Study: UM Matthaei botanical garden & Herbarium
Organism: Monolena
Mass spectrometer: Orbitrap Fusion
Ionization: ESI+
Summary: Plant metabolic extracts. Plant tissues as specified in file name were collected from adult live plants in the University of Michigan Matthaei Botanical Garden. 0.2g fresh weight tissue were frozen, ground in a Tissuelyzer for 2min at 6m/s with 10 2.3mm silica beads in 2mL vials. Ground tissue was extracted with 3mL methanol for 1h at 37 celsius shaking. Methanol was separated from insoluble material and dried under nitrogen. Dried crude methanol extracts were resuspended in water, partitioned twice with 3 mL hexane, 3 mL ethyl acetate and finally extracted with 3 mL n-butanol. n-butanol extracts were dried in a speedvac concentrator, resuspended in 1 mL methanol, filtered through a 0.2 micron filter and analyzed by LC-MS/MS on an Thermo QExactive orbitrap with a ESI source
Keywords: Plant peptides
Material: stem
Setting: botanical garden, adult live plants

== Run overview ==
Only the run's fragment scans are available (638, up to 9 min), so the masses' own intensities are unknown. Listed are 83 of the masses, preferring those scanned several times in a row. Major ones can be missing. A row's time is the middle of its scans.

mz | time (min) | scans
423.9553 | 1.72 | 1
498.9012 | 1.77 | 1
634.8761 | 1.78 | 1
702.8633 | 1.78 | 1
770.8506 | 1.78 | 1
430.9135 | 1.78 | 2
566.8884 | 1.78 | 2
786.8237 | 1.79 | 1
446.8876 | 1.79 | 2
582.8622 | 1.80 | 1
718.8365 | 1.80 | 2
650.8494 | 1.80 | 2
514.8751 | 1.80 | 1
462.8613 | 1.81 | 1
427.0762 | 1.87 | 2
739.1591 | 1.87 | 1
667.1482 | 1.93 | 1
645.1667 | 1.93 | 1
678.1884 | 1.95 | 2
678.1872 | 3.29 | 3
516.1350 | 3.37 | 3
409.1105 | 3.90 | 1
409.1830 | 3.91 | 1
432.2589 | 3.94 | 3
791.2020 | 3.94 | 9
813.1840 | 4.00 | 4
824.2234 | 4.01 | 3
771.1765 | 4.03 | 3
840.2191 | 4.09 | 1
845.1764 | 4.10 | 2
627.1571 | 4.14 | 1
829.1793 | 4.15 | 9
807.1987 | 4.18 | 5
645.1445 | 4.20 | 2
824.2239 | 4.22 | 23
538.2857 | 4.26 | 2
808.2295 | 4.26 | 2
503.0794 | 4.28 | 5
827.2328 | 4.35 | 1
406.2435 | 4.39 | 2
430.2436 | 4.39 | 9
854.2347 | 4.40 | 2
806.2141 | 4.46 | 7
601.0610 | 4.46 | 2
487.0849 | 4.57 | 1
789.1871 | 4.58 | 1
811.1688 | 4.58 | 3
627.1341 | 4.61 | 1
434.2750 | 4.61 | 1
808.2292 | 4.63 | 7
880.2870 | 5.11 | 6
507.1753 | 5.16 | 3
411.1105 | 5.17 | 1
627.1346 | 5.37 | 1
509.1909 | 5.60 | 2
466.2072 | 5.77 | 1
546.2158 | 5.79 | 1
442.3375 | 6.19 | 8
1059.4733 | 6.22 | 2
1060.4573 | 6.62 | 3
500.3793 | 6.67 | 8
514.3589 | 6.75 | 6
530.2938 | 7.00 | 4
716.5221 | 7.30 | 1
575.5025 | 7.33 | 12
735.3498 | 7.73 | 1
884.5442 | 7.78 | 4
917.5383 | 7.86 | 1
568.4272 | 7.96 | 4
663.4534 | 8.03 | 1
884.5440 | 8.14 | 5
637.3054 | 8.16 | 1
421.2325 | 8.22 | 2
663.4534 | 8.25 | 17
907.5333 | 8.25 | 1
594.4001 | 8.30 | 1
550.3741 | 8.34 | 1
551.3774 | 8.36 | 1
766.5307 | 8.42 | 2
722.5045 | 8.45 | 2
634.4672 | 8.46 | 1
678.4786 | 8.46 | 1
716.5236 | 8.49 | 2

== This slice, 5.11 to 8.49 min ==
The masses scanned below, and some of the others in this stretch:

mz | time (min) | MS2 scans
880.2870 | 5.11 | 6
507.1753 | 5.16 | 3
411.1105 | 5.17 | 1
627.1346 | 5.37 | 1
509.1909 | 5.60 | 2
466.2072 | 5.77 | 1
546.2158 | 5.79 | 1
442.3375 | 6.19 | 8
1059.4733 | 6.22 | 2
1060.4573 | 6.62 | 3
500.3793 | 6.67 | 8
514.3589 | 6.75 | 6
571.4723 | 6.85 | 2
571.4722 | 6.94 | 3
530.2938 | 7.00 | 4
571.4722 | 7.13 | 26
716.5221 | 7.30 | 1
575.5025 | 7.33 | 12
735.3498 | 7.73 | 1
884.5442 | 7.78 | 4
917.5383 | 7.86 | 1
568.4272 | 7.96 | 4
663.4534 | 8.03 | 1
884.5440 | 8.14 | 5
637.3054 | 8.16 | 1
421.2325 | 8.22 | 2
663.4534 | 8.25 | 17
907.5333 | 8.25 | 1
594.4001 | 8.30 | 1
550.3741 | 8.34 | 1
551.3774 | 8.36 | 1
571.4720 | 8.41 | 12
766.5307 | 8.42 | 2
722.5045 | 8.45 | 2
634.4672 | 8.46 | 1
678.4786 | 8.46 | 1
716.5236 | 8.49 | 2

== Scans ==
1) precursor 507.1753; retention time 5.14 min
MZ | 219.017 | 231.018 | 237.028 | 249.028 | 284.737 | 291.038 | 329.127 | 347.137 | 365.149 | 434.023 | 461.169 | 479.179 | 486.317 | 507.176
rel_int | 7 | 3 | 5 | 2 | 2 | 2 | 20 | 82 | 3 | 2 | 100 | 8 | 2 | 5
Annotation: Tentative composition C27H27N2O8+. Another ion of the same compound would help confirm this. (p = 0.52).
Annotated peaks: m/z 329.127 C18H19NO5+•; m/z 347.137 C18H21NO6+•; m/z 461.169 C26H25N2O6+ (CH2O2 lost); m/z 507.176 C27H27N2O8+ (precursor)

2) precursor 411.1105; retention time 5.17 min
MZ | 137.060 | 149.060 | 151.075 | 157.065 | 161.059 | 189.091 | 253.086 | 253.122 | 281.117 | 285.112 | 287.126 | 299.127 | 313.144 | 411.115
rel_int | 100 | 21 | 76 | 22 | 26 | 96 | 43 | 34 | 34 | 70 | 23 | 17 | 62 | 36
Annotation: C19H23O8S+; most likely C19H22O8S as [M+H]+. No structure assigned. (p = 0.81).
Annotated peaks: m/z 137.060 C8H9O2+; m/z 149.060 C9H9O2+; m/z 151.075 C9H11O2+; m/z 157.065 C11H9O+; m/z 161.059 C10H9O2+; m/z 189.091 C12H13O2+; m/z 253.086 C16H13O3+; m/z 253.122 C17H17O2+; m/z 281.117 C18H17O3+; m/z 285.112 C17H17O4+; m/z 299.127 C18H19O4+; m/z 313.144 C19H21O4+ (H2O4S lost); m/z 411.115 C19H23O8S+ (precursor)

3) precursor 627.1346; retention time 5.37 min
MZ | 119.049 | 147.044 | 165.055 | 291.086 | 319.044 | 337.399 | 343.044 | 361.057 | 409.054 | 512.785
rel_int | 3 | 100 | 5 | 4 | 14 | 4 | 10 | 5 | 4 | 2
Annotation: [M+H]+ of C30H26O15; a weak lead is O=C(C=Cc1ccc(O)cc1)OCC1OC(Oc2c(-c3cc(O)c(O)c(O)c3)oc3cc(O)cc(O)c3c2=O)C(O)C(O)C1O or something close to it. (p = 0.52). Likely class: Flavonoids.
Annotated peaks: m/z 147.044 C9H7O2+; m/z 165.055 C9H9O3+; m/z 291.086 C15H15O6+; m/z 319.044 C15H11O8+; m/z 343.044 C17H11O8+; m/z 361.057 C17H13O9+; m/z 409.054 C21H13O9+

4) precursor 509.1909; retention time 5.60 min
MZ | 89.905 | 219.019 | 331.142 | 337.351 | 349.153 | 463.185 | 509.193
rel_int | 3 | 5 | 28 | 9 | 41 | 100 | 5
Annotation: Precursor loses CH2O2 to 463.185. Tentative formulas, best first: C27H29N2O8+ 0.48; C23H35NaO9P+ 0.16. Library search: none.

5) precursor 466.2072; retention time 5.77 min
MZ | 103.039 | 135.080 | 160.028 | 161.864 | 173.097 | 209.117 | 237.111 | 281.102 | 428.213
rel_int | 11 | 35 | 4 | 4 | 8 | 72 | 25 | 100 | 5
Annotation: Tentative composition C23H32NO9+. (p = 0.65).
Annotated peaks: m/z 103.039 C4H7O3+; m/z 135.080 C9H11O+; m/z 173.097 C12H13O+; m/z 209.117 C12H17O3+; m/z 237.111 C13H17O4+; m/z 281.102 C14H17O6+

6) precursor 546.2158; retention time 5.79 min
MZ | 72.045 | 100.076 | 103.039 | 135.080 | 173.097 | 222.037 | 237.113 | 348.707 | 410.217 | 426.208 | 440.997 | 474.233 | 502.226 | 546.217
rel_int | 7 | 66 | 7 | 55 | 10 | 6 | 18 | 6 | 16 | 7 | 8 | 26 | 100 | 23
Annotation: Precursor loses CO2 to 502.226. Tentative formulas, best first: C22H37NNaO13+ 0.61; C28H36NO8S+ 0.20. If right, neutral C22H37NO13, [M+Na]+. Under C22H37NNaO13+: peaks explained: 502.226 C21H37NNaO11+, 426.208 C19H33NNaO8+, 237.113 C13H17O4+, 222.037 C8H9NNaO5+, 173.097 C12H13O+, 135.080 C9H11O+, 103.039 C4H7O3+, 100.076 C5H10NO+, 72.045 C3H6NO+. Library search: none.

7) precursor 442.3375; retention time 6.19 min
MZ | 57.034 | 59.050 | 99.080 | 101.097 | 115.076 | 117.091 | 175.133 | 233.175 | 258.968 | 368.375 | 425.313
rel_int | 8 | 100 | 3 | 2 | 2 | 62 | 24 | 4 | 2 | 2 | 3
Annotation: [M+NH4]+ of C21H44O8, probably PPG (7), CC(O)COC(C)COC(C)COC(C)COC(C)COC(C)COC(C)CO. (p = 0.86). Likely class: Organooxygen compounds.
Annotated peaks: m/z 57.034 C3H5O+; m/z 59.050 C3H7O+; m/z 117.091 C6H13O2+; m/z 175.133 C9H19O3+; m/z 233.175 C12H25O4+
Possible structures for C21H44O8 [M+NH4]+ (probability): PPG (7), CC(O)COC(C)COC(C)COC(C)COC(C)COC(C)COC(C)CO (0.86); CC(O)COCC(C)OCC(C)OCC(C)OCC(C)OCC(C)OCC(C)O (0.03); something else (0.11)

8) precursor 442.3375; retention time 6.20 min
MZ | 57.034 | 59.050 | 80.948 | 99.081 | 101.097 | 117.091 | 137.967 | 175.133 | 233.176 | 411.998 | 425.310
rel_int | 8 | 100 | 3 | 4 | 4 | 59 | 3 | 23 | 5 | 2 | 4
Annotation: [M+NH4]+ of C21H44O8, probably PPG (7), CC(O)COC(C)COC(C)COC(C)COC(C)COC(C)COC(C)CO. (p = 0.86).
Annotated peaks: m/z 57.034 C3H5O+; m/z 59.050 C3H7O+; m/z 99.081 C6H11O+; m/z 101.097 C6H13O+; m/z 117.091 C6H13O2+; m/z 175.133 C9H19O3+; m/z 233.176 C12H25O4+; m/z 425.310 C21H45O8+ (NH3 lost)
Possible structures for C21H44O8 [M+NH4]+ (probability): PPG (7), CC(O)COC(C)COC(C)COC(C)COC(C)COC(C)COC(C)CO (0.86); CC(O)COCC(C)OCC(C)OCC(C)OCC(C)OCC(C)OCC(C)O (0.03); something else (0.11)

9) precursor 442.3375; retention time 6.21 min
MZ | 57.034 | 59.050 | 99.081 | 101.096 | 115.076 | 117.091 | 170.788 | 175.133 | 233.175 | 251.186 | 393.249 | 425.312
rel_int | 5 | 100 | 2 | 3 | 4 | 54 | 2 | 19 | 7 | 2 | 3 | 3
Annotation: [M+NH4]+ of C21H44O8, probably PPG (7), CC(O)COC(C)COC(C)COC(C)COC(C)COC(C)COC(C)CO. (p = 0.86). Likely class: Organooxygen compounds.
Annotated peaks: m/z 57.034 C3H5O+; m/z 59.050 C3H7O+; m/z 117.091 C6H13O2+; m/z 175.133 C9H19O3+; m/z 233.175 C12H25O4+
Possible structures for C21H44O8 [M+NH4]+ (probability): PPG (7), CC(O)COC(C)COC(C)COC(C)COC(C)COC(C)COC(C)CO (0.86); CC(O)COCC(C)OCC(C)OCC(C)OCC(C)OCC(C)OCC(C)O (0.03); something else (0.11)

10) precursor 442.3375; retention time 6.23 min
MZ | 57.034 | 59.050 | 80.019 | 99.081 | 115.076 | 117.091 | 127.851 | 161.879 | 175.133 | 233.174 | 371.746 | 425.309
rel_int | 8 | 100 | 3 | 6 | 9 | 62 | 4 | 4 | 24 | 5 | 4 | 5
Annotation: [M+NH4]+ of C21H44O8, probably PPG (7), CC(O)COC(C)COC(C)COC(C)COC(C)COC(C)COC(C)CO. (p = 0.86). Likely class: Organooxygen compounds.
Annotated peaks: m/z 57.034 C3H5O+; m/z 59.050 C3H7O+; m/z 99.081 C6H11O+; m/z 115.076 C6H11O2+; m/z 117.091 C6H13O2+; m/z 175.133 C9H19O3+; m/z 425.309 C21H45O8+ (NH3 lost)
Possible structures for C21H44O8 [M+NH4]+ (probability): PPG (7), CC(O)COC(C)COC(C)COC(C)COC(C)COC(C)COC(C)CO (0.86); CC(O)COCC(C)OCC(C)OCC(C)OCC(C)OCC(C)OCC(C)O (0.03); something else (0.11)

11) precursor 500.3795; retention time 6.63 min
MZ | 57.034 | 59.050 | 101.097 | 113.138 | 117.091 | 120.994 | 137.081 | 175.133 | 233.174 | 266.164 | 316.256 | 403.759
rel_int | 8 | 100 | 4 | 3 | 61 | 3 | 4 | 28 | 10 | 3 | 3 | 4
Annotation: [M+NH4]+ of C24H50O9, probably PPG (8), CC(O)COC(C)COC(C)COC(C)COC(C)COC(C)COC(C)COC(C)CO. (p = 0.72). Likely class: Organooxygen compounds.
Annotated peaks: m/z 57.034 C3H5O+; m/z 59.050 C3H7O+; m/z 101.097 C6H13O+; m/z 117.091 C6H13O2+; m/z 175.133 C9H19O3+; m/z 233.174 C12H25O4+
Possible structures for C24H50O9 [M+NH4]+ (probability): PPG (8), CC(O)COC(C)COC(C)COC(C)COC(C)COC(C)COC(C)COC(C)CO (0.72); CC(O)COC(C)COC(C)COC(C)COCC(C)OCC(C)OCC(C)OCC(C)O (0.06); something else (0.22)

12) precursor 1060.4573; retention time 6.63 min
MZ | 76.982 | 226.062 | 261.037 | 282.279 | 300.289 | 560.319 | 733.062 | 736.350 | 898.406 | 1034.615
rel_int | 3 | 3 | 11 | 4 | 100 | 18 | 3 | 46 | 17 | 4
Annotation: Precursor loses C6H10O5 to 898.406, C12H20O10 to 736.350. No formula scored well. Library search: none.

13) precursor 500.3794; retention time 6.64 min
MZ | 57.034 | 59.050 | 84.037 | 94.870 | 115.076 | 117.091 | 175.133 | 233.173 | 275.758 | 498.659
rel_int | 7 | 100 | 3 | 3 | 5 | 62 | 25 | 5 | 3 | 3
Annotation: [M+NH4]+ of C24H50O9, probably PPG (8), CC(O)COC(C)COC(C)COC(C)COC(C)COC(C)COC(C)COC(C)CO. (p = 0.72).
Annotated peaks: m/z 57.034 C3H5O+; m/z 59.050 C3H7O+; m/z 115.076 C6H11O2+; m/z 117.091 C6H13O2+; m/z 175.133 C9H19O3+
Possible structures for C24H50O9 [M+NH4]+ (probability): PPG (8), CC(O)COC(C)COC(C)COC(C)COC(C)COC(C)COC(C)COC(C)CO (0.72); CC(O)COC(C)COC(C)COC(C)COCC(C)OCC(C)OCC(C)OCC(C)O (0.06); something else (0.22)

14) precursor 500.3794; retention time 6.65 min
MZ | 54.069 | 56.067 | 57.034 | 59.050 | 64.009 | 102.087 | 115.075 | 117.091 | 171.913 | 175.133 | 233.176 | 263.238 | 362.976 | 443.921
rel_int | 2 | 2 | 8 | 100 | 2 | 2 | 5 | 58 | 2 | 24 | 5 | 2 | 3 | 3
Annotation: [M+NH4]+ of C24H50O9, probably PPG (8), CC(O)COC(C)COC(C)COC(C)COC(C)COC(C)COC(C)COC(C)CO. (p = 0.72). Likely class: Organooxygen compounds.
Annotated peaks: m/z 57.034 C3H5O+; m/z 59.050 C3H7O+; m/z 115.075 C6H11O2+; m/z 117.091 C6H13O2+; m/z 175.133 C9H19O3+; m/z 233.176 C12H25O4+
Possible structures for C24H50O9 [M+NH4]+ (probability): PPG (8), CC(O)COC(C)COC(C)COC(C)COC(C)COC(C)COC(C)COC(C)CO (0.72); CC(O)COC(C)COC(C)COC(C)COCC(C)OCC(C)OCC(C)OCC(C)O (0.06); something else (0.22)

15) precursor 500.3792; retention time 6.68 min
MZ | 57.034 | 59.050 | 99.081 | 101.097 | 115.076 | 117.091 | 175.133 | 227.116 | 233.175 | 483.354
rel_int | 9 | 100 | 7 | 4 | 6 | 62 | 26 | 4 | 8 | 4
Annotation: [M+NH4]+ of C24H50O9, probably PPG (8), CC(O)COC(C)COC(C)COC(C)COC(C)COC(C)COC(C)COC(C)CO. (p = 0.72).
Annotated peaks: m/z 57.034 C3H5O+; m/z 59.050 C3H7O+; m/z 99.081 C6H11O+; m/z 101.097 C6H13O+; m/z 115.076 C6H11O2+; m/z 117.091 C6H13O2+; m/z 175.133 C9H19O3+; m/z 233.175 C12H25O4+
Possible structures for C24H50O9 [M+NH4]+ (probability): PPG (8), CC(O)COC(C)COC(C)COC(C)COC(C)COC(C)COC(C)COC(C)CO (0.72); CC(O)COC(C)COC(C)COC(C)COCC(C)OCC(C)OCC(C)OCC(C)O (0.06); something else (0.22)

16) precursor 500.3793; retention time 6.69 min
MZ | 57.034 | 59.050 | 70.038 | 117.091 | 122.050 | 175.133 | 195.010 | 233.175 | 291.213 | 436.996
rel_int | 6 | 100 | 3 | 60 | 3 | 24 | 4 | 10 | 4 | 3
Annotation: [M+NH4]+ of C24H50O9, probably PPG (8), CC(O)COC(C)COC(C)COC(C)COC(C)COC(C)COC(C)COC(C)CO. (p = 0.72). Likely class: Organooxygen compounds.
Annotated peaks: m/z 57.034 C3H5O+; m/z 59.050 C3H7O+; m/z 117.091 C6H13O2+; m/z 175.133 C9H19O3+; m/z 233.175 C12H25O4+
Possible structures for C24H50O9 [M+NH4]+ (probability): PPG (8), CC(O)COC(C)COC(C)COC(C)COC(C)COC(C)COC(C)COC(C)CO (0.72); CC(O)COC(C)COC(C)COC(C)COCC(C)OCC(C)OCC(C)OCC(C)O (0.06); something else (0.22)

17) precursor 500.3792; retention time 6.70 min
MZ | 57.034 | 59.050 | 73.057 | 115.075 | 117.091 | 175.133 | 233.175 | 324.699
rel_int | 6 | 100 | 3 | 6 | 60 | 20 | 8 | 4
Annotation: [M+NH4]+ of C24H50O9, probably PPG (8), CC(O)COC(C)COC(C)COC(C)COC(C)COC(C)COC(C)COC(C)CO. (p = 0.72). Likely class: Organooxygen compounds.
Annotated peaks: m/z 57.034 C3H5O+; m/z 59.050 C3H7O+; m/z 115.075 C6H11O2+; m/z 117.091 C6H13O2+; m/z 175.133 C9H19O3+; m/z 233.175 C12H25O4+
Possible structures for C24H50O9 [M+NH4]+ (probability): PPG (8), CC(O)COC(C)COC(C)COC(C)COC(C)COC(C)COC(C)COC(C)CO (0.72); CC(O)COC(C)COC(C)COC(C)COCC(C)OCC(C)OCC(C)OCC(C)O (0.06); something else (0.22)

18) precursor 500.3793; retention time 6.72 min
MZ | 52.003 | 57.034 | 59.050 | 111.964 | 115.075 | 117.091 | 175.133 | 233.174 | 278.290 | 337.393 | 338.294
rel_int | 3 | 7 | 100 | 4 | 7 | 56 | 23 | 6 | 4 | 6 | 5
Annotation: [M+NH4]+ of C24H50O9, probably PPG (8), CC(O)COC(C)COC(C)COC(C)COC(C)COC(C)COC(C)COC(C)CO. (p = 0.72). Likely class: Organooxygen compounds.
Annotated peaks: m/z 57.034 C3H5O+; m/z 59.050 C3H7O+; m/z 115.075 C6H11O2+; m/z 117.091 C6H13O2+; m/z 175.133 C9H19O3+; m/z 233.174 C12H25O4+
Possible structures for C24H50O9 [M+NH4]+ (probability): PPG (8), CC(O)COC(C)COC(C)COC(C)COC(C)COC(C)COC(C)COC(C)CO (0.72); CC(O)COC(C)COC(C)COC(C)COCC(C)OCC(C)OCC(C)OCC(C)O (0.06); something else (0.22)

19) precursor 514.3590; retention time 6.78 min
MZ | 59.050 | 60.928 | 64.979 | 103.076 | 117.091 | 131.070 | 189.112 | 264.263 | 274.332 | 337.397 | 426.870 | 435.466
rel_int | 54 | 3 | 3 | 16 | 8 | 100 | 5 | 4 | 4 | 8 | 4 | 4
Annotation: C24H52NO10+; most likely C24H48O10 as [M+NH4]+. No structure assigned. (p = 0.97).
Annotated peaks: m/z 59.050 C3H7O+; m/z 103.076 C5H11O2+; m/z 117.091 C6H13O2+; m/z 131.070 C6H11O3+; m/z 189.112 C9H17O4+
Possible structures for C24H48O10 [M+NH4]+ (probability): CC(O)COC(C)COC(C)COC(C)COC(C)COC(C)COC(C)COC(C)C(=O)O (in silico) (0.16); CC(O)COC(C)COC(C)COC(C)C(=O)OC(C)COC(C)COC(C)COC(C)CO (0.08); CC(O)COC(C)COC(C)COC(C)COC(C)COC(C)COC(C)COCCC(=O)O (0.04); something else (0.72)

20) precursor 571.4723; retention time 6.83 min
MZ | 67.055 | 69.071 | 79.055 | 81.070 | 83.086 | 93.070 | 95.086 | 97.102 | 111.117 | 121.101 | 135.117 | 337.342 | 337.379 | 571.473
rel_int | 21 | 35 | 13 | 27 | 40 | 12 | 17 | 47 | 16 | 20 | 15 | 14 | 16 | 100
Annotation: Tentative composition C37H63O4+.
Annotated peaks: m/z 67.055 C5H7+; m/z 69.071 C5H9+; m/z 79.055 C6H7+; m/z 81.070 C6H9+; m/z 83.086 C6H11+; m/z 93.070 C7H9+; m/z 95.086 C7H11+; m/z 97.102 C7H13+; m/z 111.117 C8H15+; m/z 121.101 C9H13+; m/z 135.117 C10H15+; m/z 571.473 C37H63O4+ (precursor)

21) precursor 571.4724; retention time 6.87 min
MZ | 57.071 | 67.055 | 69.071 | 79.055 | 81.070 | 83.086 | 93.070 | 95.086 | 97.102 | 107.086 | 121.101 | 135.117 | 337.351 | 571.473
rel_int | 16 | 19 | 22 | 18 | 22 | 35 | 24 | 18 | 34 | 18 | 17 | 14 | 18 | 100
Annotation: Tentative composition C37H63O4+.
Annotated peaks: m/z 57.071 C4H9+; m/z 67.055 C5H7+; m/z 69.071 C5H9+; m/z 79.055 C6H7+; m/z 81.070 C6H9+; m/z 83.086 C6H11+; m/z 93.070 C7H9+; m/z 95.086 C7H11+; m/z 97.102 C7H13+; m/z 107.086 C8H11+; m/z 121.101 C9H13+; m/z 135.117 C10H15+; m/z 571.473 C37H63O4+ (precursor)

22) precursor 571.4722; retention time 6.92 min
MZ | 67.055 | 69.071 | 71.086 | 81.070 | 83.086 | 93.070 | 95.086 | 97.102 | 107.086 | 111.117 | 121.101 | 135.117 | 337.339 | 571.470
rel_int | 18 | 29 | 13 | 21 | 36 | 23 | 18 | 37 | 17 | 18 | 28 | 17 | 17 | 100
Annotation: Tentative composition C37H63O4+.
Annotated peaks: m/z 67.055 C5H7+; m/z 69.071 C5H9+; m/z 71.086 C5H11+; m/z 81.070 C6H9+; m/z 83.086 C6H11+; m/z 93.070 C7H9+; m/z 95.086 C7H11+; m/z 97.102 C7H13+; m/z 107.086 C8H11+; m/z 111.117 C8H15+; m/z 121.101 C9H13+; m/z 135.117 C10H15+; m/z 571.470 C37H63O4+ (precursor)

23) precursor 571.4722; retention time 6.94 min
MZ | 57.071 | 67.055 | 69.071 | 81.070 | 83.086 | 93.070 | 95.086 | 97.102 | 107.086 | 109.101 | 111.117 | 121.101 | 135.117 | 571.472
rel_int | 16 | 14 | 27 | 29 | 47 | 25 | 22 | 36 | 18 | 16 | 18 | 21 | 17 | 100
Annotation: Tentative composition C37H63O4+.
Annotated peaks: m/z 57.071 C4H9+; m/z 67.055 C5H7+; m/z 69.071 C5H9+; m/z 81.070 C6H9+; m/z 83.086 C6H11+; m/z 93.070 C7H9+; m/z 95.086 C7H11+; m/z 97.102 C7H13+; m/z 107.086 C8H11+; m/z 109.101 C8H13+; m/z 111.117 C8H15+; m/z 121.101 C9H13+; m/z 135.117 C10H15+; m/z 571.472 C37H63O4+ (precursor)

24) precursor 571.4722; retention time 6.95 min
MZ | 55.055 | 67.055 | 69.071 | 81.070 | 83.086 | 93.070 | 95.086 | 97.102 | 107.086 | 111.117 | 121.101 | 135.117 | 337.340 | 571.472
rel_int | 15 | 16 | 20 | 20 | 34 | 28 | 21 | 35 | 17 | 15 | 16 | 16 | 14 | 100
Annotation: Tentative composition C37H63O4+.
Annotated peaks: m/z 55.055 C4H7+; m/z 67.055 C5H7+; m/z 69.071 C5H9+; m/z 81.070 C6H9+; m/z 83.086 C6H11+; m/z 93.070 C7H9+; m/z 95.086 C7H11+; m/z 97.102 C7H13+; m/z 107.086 C8H11+; m/z 111.117 C8H15+; m/z 121.101 C9H13+; m/z 135.117 C10H15+; m/z 571.472 C37H63O4+ (precursor)

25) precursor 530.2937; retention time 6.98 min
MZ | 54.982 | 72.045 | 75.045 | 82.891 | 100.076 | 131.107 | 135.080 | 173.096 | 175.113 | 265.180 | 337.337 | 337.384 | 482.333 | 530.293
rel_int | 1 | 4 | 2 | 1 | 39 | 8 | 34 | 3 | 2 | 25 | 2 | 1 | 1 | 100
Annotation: Tentative composition C26H44NO10+. A better scan would help confirm this. (p = 0.50).
Annotated peaks: m/z 75.045 C3H7O2+; m/z 131.107 C7H15O2+; m/z 135.080 C9H11O+; m/z 173.096 C12H13O+; m/z 175.113 C12H15O+; m/z 265.180 C16H25O3+; m/z 530.293 C26H44NO10+ (precursor)

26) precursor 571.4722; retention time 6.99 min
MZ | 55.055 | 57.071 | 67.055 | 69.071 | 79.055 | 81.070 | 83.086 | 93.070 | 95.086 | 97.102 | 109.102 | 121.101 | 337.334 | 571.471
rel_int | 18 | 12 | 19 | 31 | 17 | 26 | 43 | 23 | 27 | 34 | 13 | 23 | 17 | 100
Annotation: Tentative composition C37H63O4+.
Annotated peaks: m/z 55.055 C4H7+; m/z 57.071 C4H9+; m/z 67.055 C5H7+; m/z 69.071 C5H9+; m/z 79.055 C6H7+; m/z 81.070 C6H9+; m/z 83.086 C6H11+; m/z 93.070 C7H9+; m/z 95.086 C7H11+; m/z 97.102 C7H13+; m/z 109.102 C8H13+; m/z 121.101 C9H13+; m/z 571.471 C37H63O4+ (precursor)

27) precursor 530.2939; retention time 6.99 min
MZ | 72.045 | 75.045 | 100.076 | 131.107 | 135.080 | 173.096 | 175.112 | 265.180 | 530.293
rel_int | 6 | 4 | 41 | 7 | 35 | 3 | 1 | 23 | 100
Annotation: Tentative formulas, best first: C24H45NNaO10+ 0.52; C26H44NO10+ 0.16. If right, neutral C24H45NO10, [M+Na]+. Under C24H45NNaO10+: assigned ions: 265.180 C16H25O3+, 173.096 C12H13O+, 135.080 C9H11O+, 131.107 C7H15O2+, 100.076 C5H10NO+, 75.045 C3H7O2+, 72.045 C3H6NO+. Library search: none.

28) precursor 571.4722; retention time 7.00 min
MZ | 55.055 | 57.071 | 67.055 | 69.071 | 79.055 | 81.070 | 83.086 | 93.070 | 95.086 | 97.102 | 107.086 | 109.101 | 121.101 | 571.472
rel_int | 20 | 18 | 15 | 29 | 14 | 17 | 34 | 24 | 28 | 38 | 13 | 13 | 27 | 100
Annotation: Tentative composition C37H63O4+.
Annotated peaks: m/z 55.055 C4H7+; m/z 57.071 C4H9+; m/z 67.055 C5H7+; m/z 69.071 C5H9+; m/z 79.055 C6H7+; m/z 81.070 C6H9+; m/z 83.086 C6H11+; m/z 93.070 C7H9+; m/z 95.086 C7H11+; m/z 97.102 C7H13+; m/z 107.086 C8H11+; m/z 109.101 C8H13+; m/z 121.101 C9H13+; m/z 571.472 C37H63O4+ (precursor)

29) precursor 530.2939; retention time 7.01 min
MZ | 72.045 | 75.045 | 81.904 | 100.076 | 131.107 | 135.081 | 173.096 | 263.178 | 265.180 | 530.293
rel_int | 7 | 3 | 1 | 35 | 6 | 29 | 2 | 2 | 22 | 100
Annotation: Low-mass fragments fit 131.107 C7H15O2+, 100.076 C5H10NO+, 75.045 C3H7O2+, 72.045 C3H6NO+. Tentative formulas, best first: C24H45NNaO10+ 0.28; C30H44NO5S+ 0.14; C26H44NO10+ 0.14. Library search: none.

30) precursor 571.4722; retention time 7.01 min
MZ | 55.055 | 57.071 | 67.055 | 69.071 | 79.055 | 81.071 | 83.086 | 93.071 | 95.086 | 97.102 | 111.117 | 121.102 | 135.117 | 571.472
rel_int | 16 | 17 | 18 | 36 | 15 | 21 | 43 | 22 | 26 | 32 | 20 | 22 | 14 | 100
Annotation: Tentative composition C37H63O4+.
Annotated peaks: m/z 55.055 C4H7+; m/z 57.071 C4H9+; m/z 67.055 C5H7+; m/z 69.071 C5H9+; m/z 79.055 C6H7+; m/z 81.071 C6H9+; m/z 83.086 C6H11+; m/z 93.071 C7H9+; m/z 95.086 C7H11+; m/z 97.102 C7H13+; m/z 111.117 C8H15+; m/z 121.102 C9H13+; m/z 135.117 C10H15+; m/z 571.472 C37H63O4+ (precursor)

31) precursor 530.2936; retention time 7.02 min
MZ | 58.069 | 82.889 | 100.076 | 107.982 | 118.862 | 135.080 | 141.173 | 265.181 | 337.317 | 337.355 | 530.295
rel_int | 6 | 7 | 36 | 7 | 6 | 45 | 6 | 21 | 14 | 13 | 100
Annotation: Low-mass fragments fit 100.076 C5H10NO+. Tentative formulas, best first: C24H45NNaO10+ 0.24. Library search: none.

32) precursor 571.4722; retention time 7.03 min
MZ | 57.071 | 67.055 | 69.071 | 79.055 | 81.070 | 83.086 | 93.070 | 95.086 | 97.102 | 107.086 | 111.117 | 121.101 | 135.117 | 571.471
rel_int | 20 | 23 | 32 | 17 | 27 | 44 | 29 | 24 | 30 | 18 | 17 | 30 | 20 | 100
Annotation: Tentative composition C37H63O4+.
Annotated peaks: m/z 57.071 C4H9+; m/z 67.055 C5H7+; m/z 69.071 C5H9+; m/z 79.055 C6H7+; m/z 81.070 C6H9+; m/z 83.086 C6H11+; m/z 93.070 C7H9+; m/z 95.086 C7H11+; m/z 97.102 C7H13+; m/z 107.086 C8H11+; m/z 111.117 C8H15+; m/z 121.101 C9H13+; m/z 135.117 C10H15+; m/z 571.471 C37H63O4+ (precursor)

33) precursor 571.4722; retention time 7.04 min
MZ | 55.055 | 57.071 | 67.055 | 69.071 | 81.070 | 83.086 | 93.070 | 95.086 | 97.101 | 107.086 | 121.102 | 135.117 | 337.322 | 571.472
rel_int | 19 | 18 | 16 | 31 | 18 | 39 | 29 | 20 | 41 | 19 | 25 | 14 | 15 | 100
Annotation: Tentative composition C37H63O4+.
Annotated peaks: m/z 55.055 C4H7+; m/z 57.071 C4H9+; m/z 67.055 C5H7+; m/z 69.071 C5H9+; m/z 81.070 C6H9+; m/z 83.086 C6H11+; m/z 93.070 C7H9+; m/z 95.086 C7H11+; m/z 97.101 C7H13+; m/z 107.086 C8H11+; m/z 121.102 C9H13+; m/z 135.117 C10H15+; m/z 571.472 C37H63O4+ (precursor)

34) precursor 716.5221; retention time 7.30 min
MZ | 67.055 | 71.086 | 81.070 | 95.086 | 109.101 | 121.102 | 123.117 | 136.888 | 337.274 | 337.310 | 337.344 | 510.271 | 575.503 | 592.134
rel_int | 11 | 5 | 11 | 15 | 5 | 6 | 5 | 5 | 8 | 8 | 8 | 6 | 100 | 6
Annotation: [M+H]+ of PE 34:2, C39H74NO8P (rule-based lipid annotation).
Annotated peaks: m/z 67.055 C5H7+; m/z 71.086 C5H11+; m/z 81.070 C6H9+; m/z 95.086 C7H11+; m/z 109.101 C8H13+; m/z 121.102 C9H13+; m/z 123.117 C9H15+; m/z 337.274 C21H37O3+; m/z 337.310 C22H41O2+; m/z 575.503 C37H67O4+

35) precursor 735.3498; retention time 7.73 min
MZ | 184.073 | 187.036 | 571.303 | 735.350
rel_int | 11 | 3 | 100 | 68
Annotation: Tentative composition C43H52NaO9+. (p = 0.53).
Annotated peaks: m/z 571.303 C34H44NaO6+; m/z 735.350 C43H52NaO9+ (precursor)

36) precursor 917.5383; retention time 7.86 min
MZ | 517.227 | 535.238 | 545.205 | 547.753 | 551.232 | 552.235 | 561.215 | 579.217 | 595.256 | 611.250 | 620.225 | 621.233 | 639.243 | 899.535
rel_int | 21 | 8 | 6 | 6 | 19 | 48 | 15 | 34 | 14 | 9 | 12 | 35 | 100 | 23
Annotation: [2M+H]+ of C27H38O6; best candidate, uncertain: CCCCOCCOCC(O)COc1ccc(C(C)(C)c2ccc(OCC3CO3)cc2)cc1. (p = 0.67). Likely class: Benzene and substituted derivatives. Another ion of the same compound would help confirm this.
Annotated peaks: m/z 517.227 C24H37O12+; m/z 545.205 C28H33O11+; m/z 552.235 C31H36O9+•; m/z 561.215 C32H33O9+; m/z 595.256 C33H39O10+; m/z 611.250 C33H39O11+; m/z 620.225 C34H36O11+•; m/z 621.233 C34H37O11+; m/z 639.243 C34H39O12+; m/z 899.535 C54H75O11+ (H2O lost)

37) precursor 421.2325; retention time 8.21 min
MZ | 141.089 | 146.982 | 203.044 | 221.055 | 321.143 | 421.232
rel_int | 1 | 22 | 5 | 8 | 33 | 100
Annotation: C18H39NaO7P+; most likely C18H39O7P as [M+Na]+. No structure assigned. (p = 1.00). Likely class: Organic phosphoric acids and derivatives.
Annotated peaks: m/z 146.982 C2H5NaO4P+; m/z 203.044 C6H13NaO4P+; m/z 221.055 C6H15NaO5P+; m/z 321.143 C12H27NaO6P+; m/z 421.232 C18H39NaO7P+ (precursor)
Possible structures for C18H39O7P [M+Na]+ (probability): Tri(butoxyethyl)phosphate, CCCCOCCOP(=O)(OCCOCCCC)OCCOCCCC (0.17); something else (0.83)

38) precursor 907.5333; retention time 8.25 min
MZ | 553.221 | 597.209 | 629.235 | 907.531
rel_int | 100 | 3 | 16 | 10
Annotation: Tentative composition C55H72N4NaO6+. (p = 0.63).
Annotated peaks: m/z 553.221 C33H30N4NaO3+; m/z 629.235 C35H34N4NaO6+; m/z 907.531 C55H72N4NaO6+ (precursor)

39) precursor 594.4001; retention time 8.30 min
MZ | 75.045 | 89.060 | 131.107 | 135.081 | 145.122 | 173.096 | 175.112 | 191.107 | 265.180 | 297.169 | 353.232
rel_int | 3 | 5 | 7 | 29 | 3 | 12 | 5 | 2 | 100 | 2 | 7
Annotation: Tentative composition C33H56NO8+. (p = 0.63).
Annotated peaks: m/z 131.107 C7H15O2+; m/z 135.081 C9H11O+; m/z 173.096 C12H13O+; m/z 175.112 C12H15O+; m/z 265.180 C16H25O3+; m/z 353.232 C20H33O5+

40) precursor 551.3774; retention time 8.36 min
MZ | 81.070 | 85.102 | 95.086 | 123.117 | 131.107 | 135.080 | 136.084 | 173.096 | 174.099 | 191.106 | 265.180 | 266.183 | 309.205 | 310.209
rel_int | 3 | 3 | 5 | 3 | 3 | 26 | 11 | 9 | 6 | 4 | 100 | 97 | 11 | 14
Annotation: [M+NH4]+ of C31H48O7; best candidate, uncertain: CCCCOCCOCC(O)COc1ccc(C(C)(C)c2ccc(OCC(O)COCCCC)cc2)cc1. (p = 0.56) Likely class: Benzene and substituted derivatives. The selected precursor is its M+1 isotope peak.

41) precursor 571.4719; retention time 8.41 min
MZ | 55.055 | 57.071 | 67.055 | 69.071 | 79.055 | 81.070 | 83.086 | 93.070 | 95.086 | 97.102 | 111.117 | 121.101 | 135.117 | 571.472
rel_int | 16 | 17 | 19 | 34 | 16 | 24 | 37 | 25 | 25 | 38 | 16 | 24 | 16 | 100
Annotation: Composition C37H63O4+; not identified further. (p = 0.99). Likely class: Glycerolipids.
Annotated peaks: m/z 55.055 C4H7+; m/z 57.071 C4H9+; m/z 67.055 C5H7+; m/z 69.071 C5H9+; m/z 79.055 C6H7+; m/z 81.070 C6H9+; m/z 83.086 C6H11+; m/z 93.070 C7H9+; m/z 95.086 C7H11+; m/z 97.102 C7H13+; m/z 111.117 C8H15+; m/z 121.101 C9H13+; m/z 135.117 C10H15+; m/z 571.472 C37H63O4+ (precursor)

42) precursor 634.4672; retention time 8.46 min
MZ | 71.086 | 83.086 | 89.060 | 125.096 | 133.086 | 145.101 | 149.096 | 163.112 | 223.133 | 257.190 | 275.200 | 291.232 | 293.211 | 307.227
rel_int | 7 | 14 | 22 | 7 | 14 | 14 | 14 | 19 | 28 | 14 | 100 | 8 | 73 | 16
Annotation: Low-mass fragments fit 145.101 C11H13+, 133.086 C6H13O3+, 125.096 C8H13O+, 89.060 C4H9O2+, 83.086 C6H11+, 71.086 C5H11+. Commonly read as 89.060 (polyethylene glycol unit), though other structures fit. No formula scored well. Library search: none.

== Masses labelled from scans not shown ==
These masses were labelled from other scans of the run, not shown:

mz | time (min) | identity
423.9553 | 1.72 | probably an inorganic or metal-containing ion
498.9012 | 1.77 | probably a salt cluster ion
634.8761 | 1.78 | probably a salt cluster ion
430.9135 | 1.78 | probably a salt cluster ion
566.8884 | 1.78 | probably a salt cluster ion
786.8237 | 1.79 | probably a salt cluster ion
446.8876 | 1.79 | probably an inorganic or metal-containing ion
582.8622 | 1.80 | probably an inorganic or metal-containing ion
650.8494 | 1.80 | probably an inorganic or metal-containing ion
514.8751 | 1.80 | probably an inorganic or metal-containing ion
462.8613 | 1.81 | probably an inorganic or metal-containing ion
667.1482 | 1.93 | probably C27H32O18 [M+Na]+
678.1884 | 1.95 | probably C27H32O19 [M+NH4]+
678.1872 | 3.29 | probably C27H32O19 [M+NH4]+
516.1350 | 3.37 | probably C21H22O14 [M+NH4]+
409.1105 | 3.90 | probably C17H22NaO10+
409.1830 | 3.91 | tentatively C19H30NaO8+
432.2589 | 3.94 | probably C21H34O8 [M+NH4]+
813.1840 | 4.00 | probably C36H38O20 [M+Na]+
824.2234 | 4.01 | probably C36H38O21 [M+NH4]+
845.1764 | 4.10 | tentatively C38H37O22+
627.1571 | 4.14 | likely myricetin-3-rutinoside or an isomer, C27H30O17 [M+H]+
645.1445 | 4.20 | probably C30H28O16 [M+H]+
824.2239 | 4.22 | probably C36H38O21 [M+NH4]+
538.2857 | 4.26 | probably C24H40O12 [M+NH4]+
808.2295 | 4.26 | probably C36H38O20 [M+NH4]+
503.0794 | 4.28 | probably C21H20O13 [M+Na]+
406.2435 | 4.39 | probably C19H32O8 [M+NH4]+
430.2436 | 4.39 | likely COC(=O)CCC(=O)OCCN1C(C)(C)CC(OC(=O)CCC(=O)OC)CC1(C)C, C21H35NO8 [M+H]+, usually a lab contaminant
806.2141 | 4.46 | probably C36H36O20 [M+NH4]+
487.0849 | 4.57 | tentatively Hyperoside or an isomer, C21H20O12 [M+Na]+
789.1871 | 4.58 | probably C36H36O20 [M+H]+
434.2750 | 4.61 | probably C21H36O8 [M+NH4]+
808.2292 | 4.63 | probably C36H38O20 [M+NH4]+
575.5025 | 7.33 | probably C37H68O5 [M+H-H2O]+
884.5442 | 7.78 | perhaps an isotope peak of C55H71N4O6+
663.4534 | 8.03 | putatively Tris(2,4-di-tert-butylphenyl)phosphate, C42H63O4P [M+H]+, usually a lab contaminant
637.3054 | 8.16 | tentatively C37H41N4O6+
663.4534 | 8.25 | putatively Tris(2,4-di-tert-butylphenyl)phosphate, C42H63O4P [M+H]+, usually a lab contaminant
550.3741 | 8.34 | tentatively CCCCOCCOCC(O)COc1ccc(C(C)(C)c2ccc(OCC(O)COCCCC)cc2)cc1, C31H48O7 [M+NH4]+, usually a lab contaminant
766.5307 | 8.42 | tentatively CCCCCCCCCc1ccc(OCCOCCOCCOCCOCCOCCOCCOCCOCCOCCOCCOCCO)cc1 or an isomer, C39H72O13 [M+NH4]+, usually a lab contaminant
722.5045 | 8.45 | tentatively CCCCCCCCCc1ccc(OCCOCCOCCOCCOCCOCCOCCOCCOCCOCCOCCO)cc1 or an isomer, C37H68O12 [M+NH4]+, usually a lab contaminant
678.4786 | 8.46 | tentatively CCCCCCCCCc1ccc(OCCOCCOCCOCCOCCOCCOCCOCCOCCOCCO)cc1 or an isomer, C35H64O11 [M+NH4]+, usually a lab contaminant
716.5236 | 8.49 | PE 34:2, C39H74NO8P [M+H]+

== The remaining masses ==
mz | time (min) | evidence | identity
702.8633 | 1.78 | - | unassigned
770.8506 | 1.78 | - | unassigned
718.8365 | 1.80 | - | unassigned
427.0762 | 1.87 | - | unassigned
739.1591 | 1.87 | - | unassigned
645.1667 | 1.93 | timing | probably [M+H]+ of the molecule that gives 667.1482 (C27H32O18)
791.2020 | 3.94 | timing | probably [M+H]+ of the molecule that gives 813.1840 (C36H38O20)
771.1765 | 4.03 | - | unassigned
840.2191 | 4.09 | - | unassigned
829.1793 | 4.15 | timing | probably [M+Na]+ of the molecule that gives 824.2239 (C36H38O21)
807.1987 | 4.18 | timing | probably [M+H]+ of the molecule that gives 824.2239 (C36H38O21)
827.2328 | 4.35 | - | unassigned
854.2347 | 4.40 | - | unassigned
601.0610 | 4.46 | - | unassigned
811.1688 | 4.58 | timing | probably [M+Na]+ of the molecule that gives 789.1871 (C36H36O20)
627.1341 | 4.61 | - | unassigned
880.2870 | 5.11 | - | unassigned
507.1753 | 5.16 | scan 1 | tentatively C27H27N2O8+
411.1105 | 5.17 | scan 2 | probably C19H22O8S [M+H]+
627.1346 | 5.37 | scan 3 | tentatively O=C(C=Cc1ccc(O)cc1)OCC1OC(Oc2c(-c3cc(O)c(O)c(O)c3)oc3cc(O)cc(O)c3c2=O)C(O)C(O)C1O or an isomer, C30H26O15 [M+H]+
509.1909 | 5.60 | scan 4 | unassigned
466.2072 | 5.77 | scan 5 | tentatively C23H32NO9+
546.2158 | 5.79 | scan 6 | unassigned
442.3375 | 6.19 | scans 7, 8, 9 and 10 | likely PPG (7), C21H44O8 [M+NH4]+, usually a lab contaminant
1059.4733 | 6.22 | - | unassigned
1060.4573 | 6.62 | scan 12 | unassigned
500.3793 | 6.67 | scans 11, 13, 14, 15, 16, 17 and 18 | likely PPG (8), C24H50O9 [M+NH4]+, usually a lab contaminant
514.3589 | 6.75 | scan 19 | probably C24H48O10 [M+NH4]+
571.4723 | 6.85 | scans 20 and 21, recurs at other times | tentatively C37H63O4+ (perhaps background, or a peak's tail)
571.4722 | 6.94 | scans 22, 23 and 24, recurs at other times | tentatively C37H63O4+ (perhaps background, or a peak's tail)
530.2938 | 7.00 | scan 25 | tentatively C26H44NO10+
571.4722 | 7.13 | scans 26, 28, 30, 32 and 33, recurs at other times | tentatively C37H63O4+ (perhaps background, or a peak's tail)
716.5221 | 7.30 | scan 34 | PE 34:2, C39H74NO8P [M+H]+
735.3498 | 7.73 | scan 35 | tentatively C43H52NaO9+
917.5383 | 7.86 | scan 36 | tentatively CCCCOCCOCC(O)COc1ccc(C(C)(C)c2ccc(OCC3CO3)cc2)cc1, C27H38O6 [2M+H]+, usually a lab contaminant
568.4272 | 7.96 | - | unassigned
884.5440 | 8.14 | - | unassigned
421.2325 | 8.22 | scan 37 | probably C18H39O7P [M+Na]+
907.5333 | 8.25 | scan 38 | tentatively C55H72N4NaO6+
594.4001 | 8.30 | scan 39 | tentatively C33H56NO8+
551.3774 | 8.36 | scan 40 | perhaps an isotope peak of C31H52NO7+
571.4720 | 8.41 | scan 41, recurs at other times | C37H63O4+ (perhaps background, or a peak's tail)
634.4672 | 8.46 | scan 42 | unassigned

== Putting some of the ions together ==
- At 1.93 min, 2 masses probably come from one molecule, C27H32O18: 667.1482 [M+Na]+ and 645.1667 [M+H]+.
- At 4.00 min, 2 masses probably come from one molecule, C36H38O20: 813.1840 [M+Na]+ and 791.2020 [M+H]+.
- At 4.22 min, 3 masses probably come from one molecule, C36H38O21: 824.2239 [M+NH4]+, 807.1987 [M+H]+ and 829.1793 [M+Na]+.
- At 4.58 min, 2 masses probably come from one molecule, C36H36O20: 789.1871 [M+H]+ and 811.1688 [M+Na]+.